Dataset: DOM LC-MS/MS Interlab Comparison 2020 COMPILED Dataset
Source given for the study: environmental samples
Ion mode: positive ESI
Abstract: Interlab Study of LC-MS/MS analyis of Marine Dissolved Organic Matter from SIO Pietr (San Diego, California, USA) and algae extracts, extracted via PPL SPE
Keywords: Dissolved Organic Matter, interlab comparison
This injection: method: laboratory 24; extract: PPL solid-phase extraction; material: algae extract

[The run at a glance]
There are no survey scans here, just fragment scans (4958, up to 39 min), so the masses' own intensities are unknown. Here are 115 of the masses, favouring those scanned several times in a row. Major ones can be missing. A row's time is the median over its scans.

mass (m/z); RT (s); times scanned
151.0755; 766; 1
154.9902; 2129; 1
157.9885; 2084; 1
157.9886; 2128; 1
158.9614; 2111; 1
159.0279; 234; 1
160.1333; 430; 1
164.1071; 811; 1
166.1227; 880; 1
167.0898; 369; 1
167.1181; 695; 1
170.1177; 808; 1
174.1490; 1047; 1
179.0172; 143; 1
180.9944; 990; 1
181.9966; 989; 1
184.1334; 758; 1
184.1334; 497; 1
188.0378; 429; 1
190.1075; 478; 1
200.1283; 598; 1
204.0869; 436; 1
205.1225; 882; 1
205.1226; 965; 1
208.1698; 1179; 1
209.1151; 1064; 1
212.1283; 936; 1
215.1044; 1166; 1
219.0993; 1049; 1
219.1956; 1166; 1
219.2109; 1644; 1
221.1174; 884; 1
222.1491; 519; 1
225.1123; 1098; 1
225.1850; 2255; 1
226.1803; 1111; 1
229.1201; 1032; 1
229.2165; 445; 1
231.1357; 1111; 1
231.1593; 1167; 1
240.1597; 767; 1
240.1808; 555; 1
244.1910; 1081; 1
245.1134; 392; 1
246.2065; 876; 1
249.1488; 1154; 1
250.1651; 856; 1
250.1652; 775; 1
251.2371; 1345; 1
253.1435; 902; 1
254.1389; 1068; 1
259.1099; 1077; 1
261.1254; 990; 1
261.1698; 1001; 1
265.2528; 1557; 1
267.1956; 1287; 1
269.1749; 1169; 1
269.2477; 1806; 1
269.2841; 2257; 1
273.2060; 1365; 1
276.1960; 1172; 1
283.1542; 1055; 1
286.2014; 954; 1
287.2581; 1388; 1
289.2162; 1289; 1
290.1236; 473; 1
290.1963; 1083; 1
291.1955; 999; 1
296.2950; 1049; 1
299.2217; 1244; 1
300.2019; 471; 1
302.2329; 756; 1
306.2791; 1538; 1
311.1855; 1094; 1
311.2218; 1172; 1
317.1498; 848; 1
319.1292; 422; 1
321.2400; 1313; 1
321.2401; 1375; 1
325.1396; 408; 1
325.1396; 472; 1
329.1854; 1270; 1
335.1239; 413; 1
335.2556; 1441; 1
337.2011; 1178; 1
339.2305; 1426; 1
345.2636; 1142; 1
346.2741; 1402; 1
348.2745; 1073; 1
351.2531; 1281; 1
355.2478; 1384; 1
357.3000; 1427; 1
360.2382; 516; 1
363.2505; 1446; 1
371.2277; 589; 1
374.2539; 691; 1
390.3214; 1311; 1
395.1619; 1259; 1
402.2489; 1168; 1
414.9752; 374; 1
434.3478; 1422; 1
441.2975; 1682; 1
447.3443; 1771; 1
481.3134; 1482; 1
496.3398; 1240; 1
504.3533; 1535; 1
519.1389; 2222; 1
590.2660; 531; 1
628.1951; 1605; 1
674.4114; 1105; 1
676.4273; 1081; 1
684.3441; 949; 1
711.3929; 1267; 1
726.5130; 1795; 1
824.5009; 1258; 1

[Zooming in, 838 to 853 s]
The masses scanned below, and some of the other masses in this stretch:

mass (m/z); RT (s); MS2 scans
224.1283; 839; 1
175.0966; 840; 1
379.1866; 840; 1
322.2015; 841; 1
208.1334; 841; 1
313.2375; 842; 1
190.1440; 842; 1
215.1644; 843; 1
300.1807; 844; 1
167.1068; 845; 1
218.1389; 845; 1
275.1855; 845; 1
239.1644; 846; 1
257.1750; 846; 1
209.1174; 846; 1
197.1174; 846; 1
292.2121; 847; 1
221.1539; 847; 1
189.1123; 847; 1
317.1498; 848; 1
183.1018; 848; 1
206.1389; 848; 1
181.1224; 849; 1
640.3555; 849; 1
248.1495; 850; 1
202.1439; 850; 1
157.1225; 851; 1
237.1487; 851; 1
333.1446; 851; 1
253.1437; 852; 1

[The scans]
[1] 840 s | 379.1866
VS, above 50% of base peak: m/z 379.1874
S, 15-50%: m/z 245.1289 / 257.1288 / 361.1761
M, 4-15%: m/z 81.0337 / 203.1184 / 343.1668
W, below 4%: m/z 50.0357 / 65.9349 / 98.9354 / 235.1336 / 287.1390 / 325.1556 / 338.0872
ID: C19H27N2O6+; most likely C19H26N2O6 as [M+H]+. No structure assigned.
Possible structures for C19H26N2O6 [M+H]+ (probability):
Cc1cc2c3c(c1C)C(C)CCn3c(=O)c(=O)n2CC(O)C(O)C(O)CO, p=43%
CC(O)C(O)C(O)C(O)C1N2CC3(C)CN1CC1(C=C(C=O)C(=O)C=C31)C2 (in silico), p=5%
not listed, p=52%
Annotated peaks:
81.0337 = C5H5O+
203.1184 = C12H15N2O+
235.1336 = C14H19O3+
245.1289 = C14H17N2O2+
257.1288 = C15H17N2O2+
287.1390 = C16H19N2O3+
325.1556 = C19H21N2O3+
361.1761 = C19H25N2O5+
379.1874 = C19H27N2O6+ (precursor)

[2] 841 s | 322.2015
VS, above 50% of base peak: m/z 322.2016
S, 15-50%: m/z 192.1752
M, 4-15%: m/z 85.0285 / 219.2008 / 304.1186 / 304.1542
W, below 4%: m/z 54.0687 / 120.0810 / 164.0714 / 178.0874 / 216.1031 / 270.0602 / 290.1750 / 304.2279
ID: C18H28NO4+; most likely C18H27NO4 as [M+H]+. No structure assigned.
Annotated peaks:
85.0285 = C4H5O2+
120.0810 = C8H10N+
164.0714 = C9H10NO2+
178.0874 = C10H12NO2+
192.1752 = C13H22N+
290.1750 = C17H24NO3+
322.2016 = C18H28NO4+ (precursor)

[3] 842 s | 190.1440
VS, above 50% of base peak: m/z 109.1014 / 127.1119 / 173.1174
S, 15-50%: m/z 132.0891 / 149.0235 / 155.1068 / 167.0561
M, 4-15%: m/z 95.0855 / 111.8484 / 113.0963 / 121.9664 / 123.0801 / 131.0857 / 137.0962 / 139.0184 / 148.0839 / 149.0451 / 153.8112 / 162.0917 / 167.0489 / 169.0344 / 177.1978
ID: C9H20NO3+; most likely C9H16O3 as [M+NH4]+. No structure assigned.
Annotated peaks:
95.0855 = C7H11+
109.1014 = C8H13+
113.0963 = C7H13O+
123.0801 = C8H11O+
127.1119 = C8H15O+
137.0962 = C9H13O+
155.1068 = C9H15O2+
173.1174 = C9H17O3+

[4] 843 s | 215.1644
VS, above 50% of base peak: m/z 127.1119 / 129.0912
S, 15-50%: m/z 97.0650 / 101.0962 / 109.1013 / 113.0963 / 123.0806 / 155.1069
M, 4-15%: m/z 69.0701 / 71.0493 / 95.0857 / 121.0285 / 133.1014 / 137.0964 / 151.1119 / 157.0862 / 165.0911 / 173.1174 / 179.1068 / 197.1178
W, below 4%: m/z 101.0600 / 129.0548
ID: C12H23O3+; most likely C12H22O3 as [M+H]+. No structure assigned.
Annotated peaks:
69.0701 = C5H9+
71.0493 = C4H7O+
95.0857 = C7H11+
97.0650 = C6H9O+
101.0962 = C6H13O+
109.1013 = C8H13+
113.0963 = C7H13O+
127.1119 = C8H15O+
129.0912 = C7H13O2+
133.1014 = C10H13+
137.0964 = C9H13O+
151.1119 = C10H15O+
155.1069 = C9H15O2+
157.0862 = C8H13O3+
173.1174 = C9H17O3+

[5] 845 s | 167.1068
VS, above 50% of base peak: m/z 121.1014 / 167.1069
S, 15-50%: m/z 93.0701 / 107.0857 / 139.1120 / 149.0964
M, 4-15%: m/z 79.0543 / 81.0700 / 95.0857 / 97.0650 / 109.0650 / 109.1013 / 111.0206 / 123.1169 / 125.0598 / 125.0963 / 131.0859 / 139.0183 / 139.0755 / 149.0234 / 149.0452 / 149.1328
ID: The ion is C10H15O2+. Possibly formed in the source.
Annotated peaks:
79.0543 = C6H7+
81.0700 = C6H9+
93.0701 = C7H9+
95.0857 = C7H11+
97.0650 = C6H9O+
107.0857 = C8H11+
109.0650 = C7H9O+
109.1013 = C8H13+
123.1169 = C9H15+
125.0598 = C7H9O2+
125.0963 = C8H13O+
131.0859 = C10H11+
139.0755 = C8H11O2+
139.1120 = C9H15O+
149.0964 = C10H13O+
167.1069 = C10H15O2+ (precursor)

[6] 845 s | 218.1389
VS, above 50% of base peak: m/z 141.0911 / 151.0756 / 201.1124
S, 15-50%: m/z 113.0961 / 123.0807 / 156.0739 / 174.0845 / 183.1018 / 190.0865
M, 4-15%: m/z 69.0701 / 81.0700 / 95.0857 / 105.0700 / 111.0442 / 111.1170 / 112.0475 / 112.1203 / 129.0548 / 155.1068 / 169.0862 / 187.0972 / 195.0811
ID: The ion is C10H20NO4+.
Annotated peaks:
69.0701 = C5H9+
81.0700 = C6H9+
95.0857 = C7H11+
105.0700 = C8H9+
111.0442 = C6H7O2+
111.1170 = C8H15+
113.0961 = C7H13O+
123.0807 = C8H11O+
129.0548 = C6H9O3+
141.0911 = C8H13O2+
151.0756 = C9H11O2+
155.1068 = C9H15O2+
169.0862 = C9H13O3+
183.1018 = C10H15O3+
187.0972 = C9H15O4+
201.1124 = C10H17O4+

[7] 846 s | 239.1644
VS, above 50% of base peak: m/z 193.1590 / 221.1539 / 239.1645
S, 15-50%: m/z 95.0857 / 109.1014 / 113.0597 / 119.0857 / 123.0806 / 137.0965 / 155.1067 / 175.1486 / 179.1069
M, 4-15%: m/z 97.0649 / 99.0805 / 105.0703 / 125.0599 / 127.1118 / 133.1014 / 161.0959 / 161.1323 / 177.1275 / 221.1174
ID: The ion is C14H23O3+.
Annotated peaks:
95.0857 = C7H11+
97.0649 = C6H9O+
99.0805 = C6H11O+
105.0703 = C8H9+
109.1014 = C8H13+
113.0597 = C6H9O2+
119.0857 = C9H11+
123.0806 = C8H11O+
125.0599 = C7H9O2+
127.1118 = C8H15O+
133.1014 = C10H13+
137.0965 = C9H13O+
155.1067 = C9H15O2+
161.0959 = C11H13O+
161.1323 = C12H17+
175.1486 = C13H19+
177.1275 = C12H17O+
179.1069 = C11H15O2+
193.1590 = C13H21O+
221.1539 = C14H21O2+
239.1645 = C14H23O3+ (precursor)

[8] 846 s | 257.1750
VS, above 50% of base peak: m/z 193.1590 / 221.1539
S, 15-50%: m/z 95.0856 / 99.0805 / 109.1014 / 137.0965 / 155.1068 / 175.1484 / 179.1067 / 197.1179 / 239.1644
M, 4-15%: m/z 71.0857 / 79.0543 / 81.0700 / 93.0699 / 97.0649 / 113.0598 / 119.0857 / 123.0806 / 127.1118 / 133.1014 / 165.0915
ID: The ion is C14H25O4+.
Annotated peaks:
71.0857 = C5H11+
79.0543 = C6H7+
81.0700 = C6H9+
93.0699 = C7H9+
95.0856 = C7H11+
97.0649 = C6H9O+
99.0805 = C6H11O+
109.1014 = C8H13+
113.0598 = C6H9O2+
119.0857 = C9H11+
123.0806 = C8H11O+
127.1118 = C8H15O+
133.1014 = C10H13+
137.0965 = C9H13O+
155.1068 = C9H15O2+
175.1484 = C13H19+
179.1067 = C11H15O2+
193.1590 = C13H21O+
197.1179 = C11H17O3+
221.1539 = C14H21O2+
239.1644 = C14H23O3+

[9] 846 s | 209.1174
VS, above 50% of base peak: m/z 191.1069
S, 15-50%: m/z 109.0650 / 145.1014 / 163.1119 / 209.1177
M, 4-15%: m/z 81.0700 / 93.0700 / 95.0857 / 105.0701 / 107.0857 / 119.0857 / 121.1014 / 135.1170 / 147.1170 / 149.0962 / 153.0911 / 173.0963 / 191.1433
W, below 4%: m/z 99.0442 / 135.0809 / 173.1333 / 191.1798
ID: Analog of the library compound (CC(C(=O)O)=C1CCC2(C)CCC(=O)C(C)C2C1=O); mass difference -56.0262, -C3H4O. That gives C12H16O3 ([M+H]+). The scaffold is a hypothesis.
Annotated peaks:
81.0700 = C6H9+
93.0700 = C7H9+
95.0857 = C7H11+
105.0701 = C8H9+
107.0857 = C8H11+
109.0650 = C7H9O+
119.0857 = C9H11+
135.0809 = C9H11O+
135.1170 = C10H15+
145.1014 = C11H13+
147.1170 = C11H15+
149.0962 = C10H13O+
163.1119 = C11H15O+
173.0963 = C12H13O+
191.1069 = C12H15O2+
209.1177 = C12H17O3+ (precursor)

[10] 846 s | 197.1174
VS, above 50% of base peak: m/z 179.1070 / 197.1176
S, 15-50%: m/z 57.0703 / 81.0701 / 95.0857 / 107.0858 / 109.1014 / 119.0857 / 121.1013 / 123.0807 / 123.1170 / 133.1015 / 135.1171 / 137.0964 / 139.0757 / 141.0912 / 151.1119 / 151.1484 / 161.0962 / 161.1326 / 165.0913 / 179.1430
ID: The ion is C11H17O3+.
Annotated peaks:
57.0703 = C4H9+
81.0701 = C6H9+
95.0857 = C7H11+
107.0858 = C8H11+
109.1014 = C8H13+
119.0857 = C9H11+
123.0807 = C8H11O+
123.1170 = C9H15+
133.1015 = C10H13+
135.1171 = C10H15+
137.0964 = C9H13O+
139.0757 = C8H11O2+
141.0912 = C8H13O2+
151.1119 = C10H15O+
161.0962 = C11H13O+
165.0913 = C10H13O2+
179.1070 = C11H15O2+
197.1176 = C11H17O3+ (precursor)

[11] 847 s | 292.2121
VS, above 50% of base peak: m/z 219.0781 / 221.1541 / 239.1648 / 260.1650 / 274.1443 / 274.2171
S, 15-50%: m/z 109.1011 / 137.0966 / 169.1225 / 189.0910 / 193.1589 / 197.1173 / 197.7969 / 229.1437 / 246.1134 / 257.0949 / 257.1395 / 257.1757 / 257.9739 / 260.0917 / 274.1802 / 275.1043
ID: The ion is C14H30NO5+. This ion alone may not settle the call.

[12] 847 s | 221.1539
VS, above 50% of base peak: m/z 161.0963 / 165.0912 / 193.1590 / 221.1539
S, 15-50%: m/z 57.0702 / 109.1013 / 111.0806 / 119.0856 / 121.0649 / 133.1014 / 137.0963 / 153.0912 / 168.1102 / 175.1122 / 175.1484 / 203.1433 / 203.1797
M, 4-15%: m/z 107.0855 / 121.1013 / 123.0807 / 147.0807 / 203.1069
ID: The ion is C14H21O2+.
Annotated peaks:
57.0702 = C4H9+
107.0855 = C8H11+
109.1013 = C8H13+
111.0806 = C7H11O+
119.0856 = C9H11+
121.0649 = C8H9O+
123.0807 = C8H11O+
133.1014 = C10H13+
137.0963 = C9H13O+
147.0807 = C10H11O+
153.0912 = C9H13O2+
161.0963 = C11H13O+
165.0912 = C10H13O2+
175.1122 = C12H15O+
175.1484 = C13H19+
193.1590 = C13H21O+
203.1433 = C14H19O+
221.1539 = C14H21O2+ (precursor)

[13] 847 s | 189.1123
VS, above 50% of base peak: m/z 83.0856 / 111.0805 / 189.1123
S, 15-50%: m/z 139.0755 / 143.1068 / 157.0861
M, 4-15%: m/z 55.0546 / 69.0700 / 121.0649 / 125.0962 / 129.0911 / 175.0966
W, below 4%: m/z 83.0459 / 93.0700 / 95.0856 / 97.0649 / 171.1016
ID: The ion is C9H17O4+.
Annotated peaks:
55.0546 = C4H7+
69.0700 = C5H9+
83.0856 = C6H11+
111.0805 = C7H11O+
121.0649 = C8H9O+
125.0962 = C8H13O+
129.0911 = C7H13O2+
139.0755 = C8H11O2+
143.1068 = C8H15O2+
157.0861 = C8H13O3+
175.0966 = C8H15O4+
189.1123 = C9H17O4+ (precursor)

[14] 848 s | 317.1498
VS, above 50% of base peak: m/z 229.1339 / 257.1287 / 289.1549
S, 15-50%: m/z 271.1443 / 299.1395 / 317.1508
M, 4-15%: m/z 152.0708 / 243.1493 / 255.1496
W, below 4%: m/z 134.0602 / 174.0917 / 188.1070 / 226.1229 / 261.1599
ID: C17H21N2O4+; most likely C17H20N2O4 as [M+H]+. No structure assigned.
Possible structures for C17H20N2O4 [M+H]+ (probability):
CCC1=C(C)C(=O)NC1=Cc1[nH]c(C=O)c(CCC(=O)O)c1C (in silico), p=11%
CCC1=C(C)C(=Cc2[nH]c(C=O)c(CCC(=O)O)c2C)NC1=O (in silico), p=5%
not listed, p=84%
Annotated peaks:
152.0708 = C8H10NO2+
229.1339 = C14H17N2O+
243.1493 = C15H19N2O+
255.1496 = C16H19N2O+
257.1287 = C15H17N2O2+
271.1443 = C16H19N2O2+
289.1549 = C16H21N2O3+
299.1395 = C17H19N2O3+
317.1508 = C17H21N2O4+ (precursor)

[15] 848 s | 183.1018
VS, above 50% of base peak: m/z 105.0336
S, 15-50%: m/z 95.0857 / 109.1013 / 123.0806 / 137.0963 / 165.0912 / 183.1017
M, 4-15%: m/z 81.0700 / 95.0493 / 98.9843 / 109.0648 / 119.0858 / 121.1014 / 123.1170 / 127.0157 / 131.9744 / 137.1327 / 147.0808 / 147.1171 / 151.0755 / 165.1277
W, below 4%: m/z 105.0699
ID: The ion is C10H15O3+.
Annotated peaks:
81.0700 = C6H9+
95.0493 = C6H7O+
95.0857 = C7H11+
105.0336 = C7H5O+
109.0648 = C7H9O+
109.1013 = C8H13+
119.0858 = C9H11+
123.0806 = C8H11O+
137.0963 = C9H13O+
147.0808 = C10H11O+
151.0755 = C9H11O2+
165.0912 = C10H13O2+
183.1017 = C10H15O3+ (precursor)

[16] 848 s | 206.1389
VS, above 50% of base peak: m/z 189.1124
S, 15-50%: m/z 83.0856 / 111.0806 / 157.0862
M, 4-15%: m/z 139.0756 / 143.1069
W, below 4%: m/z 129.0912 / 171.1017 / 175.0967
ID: C9H20NO4+; most likely C9H16O4 as [M+NH4]+. No structure assigned.
Possible structures for C9H16O4 [M+NH4]+ (probability):
Suberic acid monomethyl ester, COC(=O)CCCCCCC(=O)O, p=13%
Azelaic acid, O=C(O)CCCCCCCC(=O)O, p=9%
not listed, p=78%
Annotated peaks:
83.0856 = C6H11+
111.0806 = C7H11O+
139.0756 = C8H11O2+
143.1069 = C8H15O2+
157.0862 = C8H13O3+
189.1124 = C9H17O4+

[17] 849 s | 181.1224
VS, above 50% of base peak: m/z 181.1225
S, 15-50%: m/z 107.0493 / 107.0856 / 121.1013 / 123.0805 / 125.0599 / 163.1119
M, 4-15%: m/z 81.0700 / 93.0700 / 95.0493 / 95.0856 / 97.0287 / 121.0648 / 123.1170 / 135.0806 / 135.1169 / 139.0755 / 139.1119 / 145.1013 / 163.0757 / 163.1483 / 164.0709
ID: The ion is C11H17O2+.
Annotated peaks:
81.0700 = C6H9+
93.0700 = C7H9+
95.0493 = C6H7O+
95.0856 = C7H11+
97.0287 = C5H5O2+
107.0493 = C7H7O+
107.0856 = C8H11+
121.0648 = C8H9O+
123.0805 = C8H11O+
123.1170 = C9H15+
125.0599 = C7H9O2+
135.0806 = C9H11O+
135.1169 = C10H15+
139.0755 = C8H11O2+
139.1119 = C9H15O+
145.1013 = C11H13+
163.1119 = C11H15O+
181.1225 = C11H17O2+ (precursor)

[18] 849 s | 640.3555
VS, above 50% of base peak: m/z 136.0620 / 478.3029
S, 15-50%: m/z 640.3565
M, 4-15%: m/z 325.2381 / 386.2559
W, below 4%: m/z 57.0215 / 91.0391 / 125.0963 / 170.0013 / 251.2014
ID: Ion formula probably C30H50N5O10+.
Annotated peaks:
136.0620 = C5H6N5+
325.2381 = C19H33O4+
386.2559 = C21H32N5O2+
478.3029 = C24H40N5O5+
640.3565 = C30H50N5O10+ (precursor)

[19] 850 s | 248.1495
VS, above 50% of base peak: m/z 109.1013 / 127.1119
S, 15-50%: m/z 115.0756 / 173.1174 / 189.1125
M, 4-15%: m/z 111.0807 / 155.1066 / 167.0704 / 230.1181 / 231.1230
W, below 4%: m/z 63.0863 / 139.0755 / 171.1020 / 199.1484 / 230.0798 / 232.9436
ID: The ion is C11H22NO5+.
Annotated peaks:
109.1013 = C8H13+
111.0807 = C7H11O+
115.0756 = C6H11O2+
127.1119 = C8H15O+
155.1066 = C9H15O2+
167.0704 = C9H11O3+
173.1174 = C9H17O3+
189.1125 = C9H17O4+
231.1230 = C11H19O5+

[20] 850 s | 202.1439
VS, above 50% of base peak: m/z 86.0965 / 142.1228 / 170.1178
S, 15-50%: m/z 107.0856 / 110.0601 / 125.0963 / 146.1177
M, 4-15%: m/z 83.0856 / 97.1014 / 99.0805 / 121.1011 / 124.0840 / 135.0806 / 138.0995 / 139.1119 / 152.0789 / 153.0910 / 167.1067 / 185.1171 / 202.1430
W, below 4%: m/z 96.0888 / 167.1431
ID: C10H20NO3+; most likely C10H19NO3 as [M+H]+. No structure assigned.
Annotated peaks:
83.0856 = C6H11+
86.0965 = C5H12N+
97.1014 = C7H13+
99.0805 = C6H11O+
107.0856 = C8H11+
110.0601 = C6H8NO+
125.0963 = C8H13O+
135.0806 = C9H11O+
139.1119 = C9H15O+
142.1228 = C8H16NO+
146.1177 = C7H16NO2+
153.0910 = C9H13O2+
167.1067 = C10H15O2+
170.1178 = C9H16NO2+
185.1171 = C10H17O3+
202.1430 = C10H20NO3+ (precursor)

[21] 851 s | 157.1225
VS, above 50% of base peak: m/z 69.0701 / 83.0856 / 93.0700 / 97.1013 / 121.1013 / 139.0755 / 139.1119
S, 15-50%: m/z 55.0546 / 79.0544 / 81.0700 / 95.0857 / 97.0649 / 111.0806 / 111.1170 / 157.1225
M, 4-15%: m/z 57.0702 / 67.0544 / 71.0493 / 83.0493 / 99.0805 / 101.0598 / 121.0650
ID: C9H17O2+; most likely C9H16O2 as [M+H]+. No structure assigned.
Possible structures for C9H16O2 [M+H]+ (probability):
Hept-trans-2-en-1-yl acetate, CCCCC=CCOC(C)=O, p=4%
hex-2-en-1-yl propanoate, CCCC=CCOC(=O)CC, p=4%
Delta-nonalactone, CCCCC1CCCC(=O)O1, p=4%
Allyl hexanoate, C=CCOC(=O)CCCCC, p=3%
not listed, p=85%
Annotated peaks:
55.0546 = C4H7+
57.0702 = C4H9+
67.0544 = C5H7+
69.0701 = C5H9+
71.0493 = C4H7O+
79.0544 = C6H7+
81.0700 = C6H9+
83.0493 = C5H7O+
83.0856 = C6H11+
93.0700 = C7H9+
95.0857 = C7H11+
97.0649 = C6H9O+
97.1013 = C7H13+
99.0805 = C6H11O+
101.0598 = C5H9O2+
111.0806 = C7H11O+
111.1170 = C8H15+
139.1119 = C9H15O+
157.1225 = C9H17O2+ (precursor)

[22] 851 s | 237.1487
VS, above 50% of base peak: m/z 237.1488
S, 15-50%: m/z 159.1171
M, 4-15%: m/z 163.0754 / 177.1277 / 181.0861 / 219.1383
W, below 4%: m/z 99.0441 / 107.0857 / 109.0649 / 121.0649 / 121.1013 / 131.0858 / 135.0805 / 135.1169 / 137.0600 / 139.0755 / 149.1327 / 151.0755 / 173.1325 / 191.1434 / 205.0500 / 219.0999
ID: The ion is C14H21O3+.
Annotated peaks:
99.0441 = C5H7O2+
107.0857 = C8H11+
109.0649 = C7H9O+
121.0649 = C8H9O+
131.0858 = C10H11+
135.0805 = C9H11O+
135.1169 = C10H15+
137.0600 = C8H9O2+
139.0755 = C8H11O2+
149.1327 = C11H17+
151.0755 = C9H11O2+
159.1171 = C12H15+
163.0754 = C10H11O2+
173.1325 = C13H17+
177.1277 = C12H17O+
181.0861 = C10H13O3+
191.1434 = C13H19O+
219.1383 = C14H19O2+
237.1488 = C14H21O3+ (precursor)

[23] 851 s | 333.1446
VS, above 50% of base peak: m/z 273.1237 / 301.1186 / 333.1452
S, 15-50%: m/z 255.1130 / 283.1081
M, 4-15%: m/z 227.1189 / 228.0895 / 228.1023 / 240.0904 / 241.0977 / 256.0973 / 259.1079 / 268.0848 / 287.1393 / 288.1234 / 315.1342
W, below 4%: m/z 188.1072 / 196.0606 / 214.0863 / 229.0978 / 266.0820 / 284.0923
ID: C17H21N2O5+; most likely C17H20N2O5 as [M+H]+. No structure assigned.
Annotated peaks:
227.1189 = C14H15N2O+
228.1023 = C14H14NO2+
241.0977 = C14H13N2O2+
255.1130 = C15H15N2O2+
256.0973 = C15H14NO3+
259.1079 = C14H15N2O3+
273.1237 = C15H17N2O3+
283.1081 = C16H15N2O3+
287.1393 = C16H19N2O3+
288.1234 = C16H18NO4+
301.1186 = C16H17N2O4+
315.1342 = C17H19N2O4+
333.1452 = C17H21N2O5+ (precursor)

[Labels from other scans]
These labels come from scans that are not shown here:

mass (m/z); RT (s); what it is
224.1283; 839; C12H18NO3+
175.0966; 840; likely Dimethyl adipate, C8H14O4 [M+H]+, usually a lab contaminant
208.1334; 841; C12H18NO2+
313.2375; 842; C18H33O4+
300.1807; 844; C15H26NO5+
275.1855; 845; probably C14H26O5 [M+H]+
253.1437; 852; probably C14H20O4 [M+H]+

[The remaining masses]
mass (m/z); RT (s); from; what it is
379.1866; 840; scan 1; probably C19H26N2O6 [M+H]+
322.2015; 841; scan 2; probably C18H27NO4 [M+H]+
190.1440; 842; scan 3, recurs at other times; probably C9H16O3 [M+NH4]+ (perhaps background, or a peak's tail)
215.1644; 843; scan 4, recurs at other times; probably C12H22O3 [M+H]+ (perhaps background, or a peak's tail)
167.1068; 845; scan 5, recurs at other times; C10H15O2+ (perhaps background, or a peak's tail)
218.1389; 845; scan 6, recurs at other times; C10H20NO4+ (perhaps background, or a peak's tail)
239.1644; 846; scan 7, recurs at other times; C14H23O3+ (perhaps background, or a peak's tail)
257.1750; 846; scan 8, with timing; probably [M+H-H2O]+ of the molecule that gives 275.1855 (C14H26O5)
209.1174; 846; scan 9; probably C12H16O3 [M+H]+
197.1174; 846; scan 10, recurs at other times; C11H17O3+ (perhaps background, or a peak's tail)
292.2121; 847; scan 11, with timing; probably [M+NH4]+ of the molecule that gives 275.1855 (C14H26O5)
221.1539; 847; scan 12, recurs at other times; C14H21O2+ (perhaps background, or a peak's tail)
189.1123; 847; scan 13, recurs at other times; C9H17O4+ (perhaps background, or a peak's tail)
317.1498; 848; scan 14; probably C17H20N2O4 [M+H]+
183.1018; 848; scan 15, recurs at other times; C10H15O3+ (perhaps background, or a peak's tail)
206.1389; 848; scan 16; probably C9H16O4 [M+NH4]+
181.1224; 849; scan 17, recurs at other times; C11H17O2+ (perhaps background, or a peak's tail)
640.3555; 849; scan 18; tentatively C30H50N5O10+
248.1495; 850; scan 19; C11H22NO5+
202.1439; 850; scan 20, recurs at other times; probably C10H19NO3 [M+H]+ (perhaps background, or a peak's tail)
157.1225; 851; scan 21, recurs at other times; probably C9H16O2 [M+H]+ (perhaps background, or a peak's tail)
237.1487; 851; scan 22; C14H21O3+
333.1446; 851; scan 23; probably C17H20N2O5 [M+H]+

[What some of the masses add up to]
- At 845 s, 3 masses probably come from one molecule, C14H26O5: 275.1855 [M+H]+, 292.2121 [M+NH4]+ and 257.1750 [M+H-H2O]+.